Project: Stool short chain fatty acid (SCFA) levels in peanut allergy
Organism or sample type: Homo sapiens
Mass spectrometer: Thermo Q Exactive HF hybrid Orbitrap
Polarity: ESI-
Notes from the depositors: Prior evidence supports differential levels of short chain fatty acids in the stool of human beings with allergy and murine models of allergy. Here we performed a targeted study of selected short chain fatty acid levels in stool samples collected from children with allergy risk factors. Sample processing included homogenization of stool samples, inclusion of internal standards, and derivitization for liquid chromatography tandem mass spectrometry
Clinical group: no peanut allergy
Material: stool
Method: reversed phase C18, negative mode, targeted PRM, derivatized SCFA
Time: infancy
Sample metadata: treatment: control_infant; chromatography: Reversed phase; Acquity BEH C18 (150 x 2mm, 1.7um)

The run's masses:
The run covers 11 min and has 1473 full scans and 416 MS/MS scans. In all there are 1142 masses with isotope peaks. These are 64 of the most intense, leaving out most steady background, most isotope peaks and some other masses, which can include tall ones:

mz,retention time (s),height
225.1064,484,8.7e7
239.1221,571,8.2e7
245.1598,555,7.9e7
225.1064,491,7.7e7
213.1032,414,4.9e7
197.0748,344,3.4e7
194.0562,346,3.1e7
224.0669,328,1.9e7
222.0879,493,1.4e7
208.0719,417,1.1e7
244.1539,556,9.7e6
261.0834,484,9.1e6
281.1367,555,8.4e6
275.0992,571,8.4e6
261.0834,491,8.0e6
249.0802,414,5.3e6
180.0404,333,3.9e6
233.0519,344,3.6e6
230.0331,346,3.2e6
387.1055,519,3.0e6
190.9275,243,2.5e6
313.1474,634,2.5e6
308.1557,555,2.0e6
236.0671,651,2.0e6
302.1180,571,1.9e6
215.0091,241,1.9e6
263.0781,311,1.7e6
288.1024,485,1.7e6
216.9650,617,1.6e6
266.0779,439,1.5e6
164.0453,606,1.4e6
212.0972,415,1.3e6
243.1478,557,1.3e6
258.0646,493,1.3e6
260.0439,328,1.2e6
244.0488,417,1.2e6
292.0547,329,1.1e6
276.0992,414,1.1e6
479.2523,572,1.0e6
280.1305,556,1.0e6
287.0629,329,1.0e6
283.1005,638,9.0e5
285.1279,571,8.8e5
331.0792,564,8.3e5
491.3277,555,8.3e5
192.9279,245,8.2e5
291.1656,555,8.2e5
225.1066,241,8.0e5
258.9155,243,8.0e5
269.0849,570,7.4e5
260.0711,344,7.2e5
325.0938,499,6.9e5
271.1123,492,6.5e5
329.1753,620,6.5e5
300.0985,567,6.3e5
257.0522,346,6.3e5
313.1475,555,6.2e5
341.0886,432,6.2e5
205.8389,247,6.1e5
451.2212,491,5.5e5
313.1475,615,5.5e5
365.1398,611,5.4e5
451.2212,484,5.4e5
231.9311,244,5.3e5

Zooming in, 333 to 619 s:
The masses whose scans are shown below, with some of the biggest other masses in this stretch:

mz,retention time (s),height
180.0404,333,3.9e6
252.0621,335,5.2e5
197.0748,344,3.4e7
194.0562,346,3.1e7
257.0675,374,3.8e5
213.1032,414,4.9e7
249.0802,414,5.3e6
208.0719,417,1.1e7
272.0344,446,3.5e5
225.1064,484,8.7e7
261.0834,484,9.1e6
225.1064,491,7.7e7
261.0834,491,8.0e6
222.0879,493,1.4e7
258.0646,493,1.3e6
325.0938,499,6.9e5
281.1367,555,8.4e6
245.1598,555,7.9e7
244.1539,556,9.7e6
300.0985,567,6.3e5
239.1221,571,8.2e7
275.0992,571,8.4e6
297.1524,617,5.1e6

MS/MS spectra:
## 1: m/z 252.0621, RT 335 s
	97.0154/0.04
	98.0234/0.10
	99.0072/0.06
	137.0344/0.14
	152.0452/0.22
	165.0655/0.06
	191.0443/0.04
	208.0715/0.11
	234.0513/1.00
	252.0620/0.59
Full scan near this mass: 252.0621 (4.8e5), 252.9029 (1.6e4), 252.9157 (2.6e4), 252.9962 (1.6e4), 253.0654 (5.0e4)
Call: Likely formula C10H11N3O5 ([M-H]-, ion C10H10N3O5-). Confidence 0.99. Class: Benzene and substituted derivatives.
Annotated peaks: 137.0344 C6H5N2O2-; 152.0452 C6H6N3O2-; 165.0655 C8H9N2O2-; 208.0715 C9H10N3O3-; 234.0513 C10H8N3O4-; 252.0620 precursor
Ranked candidates for C10H11N3O5 [M-H]-: 20% 4-[2-(4-nitrophenyl)hydrazinyl]-4-oxobutanoic acid, O=C(O)CCC(=O)NNc1ccc([N+](=O)[O-])cc1 (in silico); 3% O=C(O)CCC(=O)NNc1cccc([N+](=O)[O-])c1 (in silico); 77% other

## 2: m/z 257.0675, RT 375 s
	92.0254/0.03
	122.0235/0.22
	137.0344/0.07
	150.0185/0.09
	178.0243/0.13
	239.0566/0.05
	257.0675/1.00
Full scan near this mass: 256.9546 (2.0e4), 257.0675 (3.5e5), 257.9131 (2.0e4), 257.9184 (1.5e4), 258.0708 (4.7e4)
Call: Likely formula C12H10N4O3 ([M-H]-, ion C12H9N4O3-). Confidence 0.98.
Annotated peaks: 92.0254 C4H2N3-; 122.0235 C6H4NO2-; 137.0344 C6H5N2O2-; 150.0185 C7H4NO3-; 178.0243 C7H4N3O3-; 239.0566 C12H7N4O2-; 257.0675 precursor
Ranked candidates for C12H10N4O3 [M-H]-: 19% N'-(4-nitrophenyl)pyridine-4-carbohydrazide, O=C(NNc1ccc([N+](=O)[O-])cc1)c1ccncc1; 13% N'-(4-nitrophenyl)pyridine-3-carbohydrazide, O=C(NNc1ccc([N+](=O)[O-])cc1)c1cccnc1; 9% N'-(4-nitrophenyl)pyridine-2-carbohydrazide, O=C(NNc1ccc([N+](=O)[O-])cc1)c1ccccn1; 59% other

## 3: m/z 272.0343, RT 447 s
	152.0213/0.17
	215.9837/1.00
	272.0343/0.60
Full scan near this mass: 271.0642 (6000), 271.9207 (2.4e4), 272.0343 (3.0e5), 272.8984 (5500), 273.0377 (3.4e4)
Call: Level 4: C9H11N3O5S | [M-H]-.
Annotated peaks: 152.0213 C6H4N2O3-•; 215.9837 C6H4N2O5S-•; 272.0343 precursor

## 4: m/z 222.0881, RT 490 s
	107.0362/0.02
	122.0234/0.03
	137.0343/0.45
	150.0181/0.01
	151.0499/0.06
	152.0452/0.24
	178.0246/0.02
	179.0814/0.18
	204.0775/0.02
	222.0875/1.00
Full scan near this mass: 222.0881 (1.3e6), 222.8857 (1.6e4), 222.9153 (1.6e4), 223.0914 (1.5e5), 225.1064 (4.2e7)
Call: Likely formula C10H13N3O3 ([M-H]-, ion C10H12N3O3-). Confidence 0.97.
Annotated peaks: 122.0234 C6H4NO2-; 137.0343 C6H5N2O2-; 151.0499 C7H7N2O2-; 152.0452 C6H6N3O2-; 179.0814 C9H11N2O2-; 204.0775 C10H10N3O2-; 222.0875 precursor
Ranked candidates for C10H13N3O3 [M-H]-: 11% N'-(4-nitrophenyl)butanehydrazide, CCCC(=O)NNc1ccc([N+](=O)[O-])cc1; 5% 2-methyl-N'-(3-nitrophenyl)propanehydrazide, CC(C)C(=O)NNc1cccc([N+](=O)[O-])c1; 3% CC(C)C(=O)NNc1ccc([N+](=O)[O-])cc1 (in silico); 81% other

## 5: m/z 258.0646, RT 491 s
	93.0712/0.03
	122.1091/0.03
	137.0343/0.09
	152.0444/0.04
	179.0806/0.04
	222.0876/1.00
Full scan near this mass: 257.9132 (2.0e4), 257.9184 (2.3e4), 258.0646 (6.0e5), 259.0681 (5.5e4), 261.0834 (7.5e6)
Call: Appears at about the same time as scan 4, and the two masses fit one molecule, C10H13N3O3, as [M-H]- there and [M+Cl]- here. The ion is then C10H13ClN3O3-.
Annotated peaks: 137.0343 C6H5N2O2-; 222.0876 C10H12N3O3-

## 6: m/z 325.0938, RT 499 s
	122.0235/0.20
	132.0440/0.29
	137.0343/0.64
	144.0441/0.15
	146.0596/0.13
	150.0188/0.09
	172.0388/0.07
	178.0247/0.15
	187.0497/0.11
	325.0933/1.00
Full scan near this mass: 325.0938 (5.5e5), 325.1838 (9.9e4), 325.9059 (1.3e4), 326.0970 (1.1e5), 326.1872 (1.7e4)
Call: The ion is C16H13N4O4-. Confidence 0.96.
Annotated peaks: 122.0235 C6H4NO2-; 137.0343 C6H5N2O2-; 144.0441 C9H6NO-; 150.0188 C7H4NO3-; 178.0247 C7H4N3O3-; 187.0497 C10H7N2O2-; 325.0933 precursor

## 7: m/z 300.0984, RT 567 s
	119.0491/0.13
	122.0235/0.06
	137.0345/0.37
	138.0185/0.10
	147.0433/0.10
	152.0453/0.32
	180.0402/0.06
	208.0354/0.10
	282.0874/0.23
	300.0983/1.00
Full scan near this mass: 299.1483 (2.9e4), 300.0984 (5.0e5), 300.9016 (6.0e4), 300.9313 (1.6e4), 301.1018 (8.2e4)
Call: The ion is C15H14N3O4-. Confidence 0.92.
Annotated peaks: 119.0491 C8H7O-; 122.0235 C6H4NO2-; 137.0345 C6H5N2O2-; 138.0185 C6H4NO3-; 147.0433 C7H5N3O-•; 152.0453 C6H6N3O2-; 180.0402 C7H6N3O3-; 208.0354 C8H6N3O4-; 282.0874 C15H12N3O3-; 300.0983 precursor

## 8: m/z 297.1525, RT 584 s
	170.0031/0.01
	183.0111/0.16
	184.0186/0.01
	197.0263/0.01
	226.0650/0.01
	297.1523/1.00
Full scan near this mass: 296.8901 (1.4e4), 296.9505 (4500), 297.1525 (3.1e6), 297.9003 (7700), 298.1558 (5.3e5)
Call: Likely formula C16H26O3S ([M-H]-, ion C16H25O3S-). Confidence 0.99.
Annotated peaks: 183.0111 C8H7O3S-; 297.1523 precursor
Ranked candidates for C16H26O3S [M-H]-: 10% 4-decan-5-ylbenzenesulfonic acid, CCCCCC(CCCC)c1ccc(S(=O)(=O)O)cc1; 90% other

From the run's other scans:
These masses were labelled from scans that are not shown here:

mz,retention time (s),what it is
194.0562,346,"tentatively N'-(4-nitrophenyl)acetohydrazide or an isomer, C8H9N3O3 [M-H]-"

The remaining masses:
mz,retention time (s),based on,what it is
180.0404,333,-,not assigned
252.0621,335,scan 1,probably C10H11N3O5 [M-H]-
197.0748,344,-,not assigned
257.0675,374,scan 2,probably C12H10N4O3 [M-H]-
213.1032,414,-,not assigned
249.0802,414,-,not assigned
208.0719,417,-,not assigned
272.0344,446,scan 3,probably C9H11N3O5S [M-H]-
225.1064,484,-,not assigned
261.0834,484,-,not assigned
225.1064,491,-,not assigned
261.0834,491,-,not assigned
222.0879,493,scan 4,probably C10H13N3O3 [M-H]-
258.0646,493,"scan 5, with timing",probably [M+Cl]- of the molecule that gives 222.0879 (C10H13N3O3)
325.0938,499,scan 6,C16H13N4O4-
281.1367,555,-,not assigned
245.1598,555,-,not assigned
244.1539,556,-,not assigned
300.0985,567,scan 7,C15H14N3O4-
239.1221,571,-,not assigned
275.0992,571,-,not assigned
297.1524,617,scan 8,probably C16H26O3S [M-H]-

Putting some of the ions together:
- At 493 s, 2 masses probably come from one molecule, C10H13N3O3: 222.0879 [M-H]- and 258.0646 [M+Cl]-.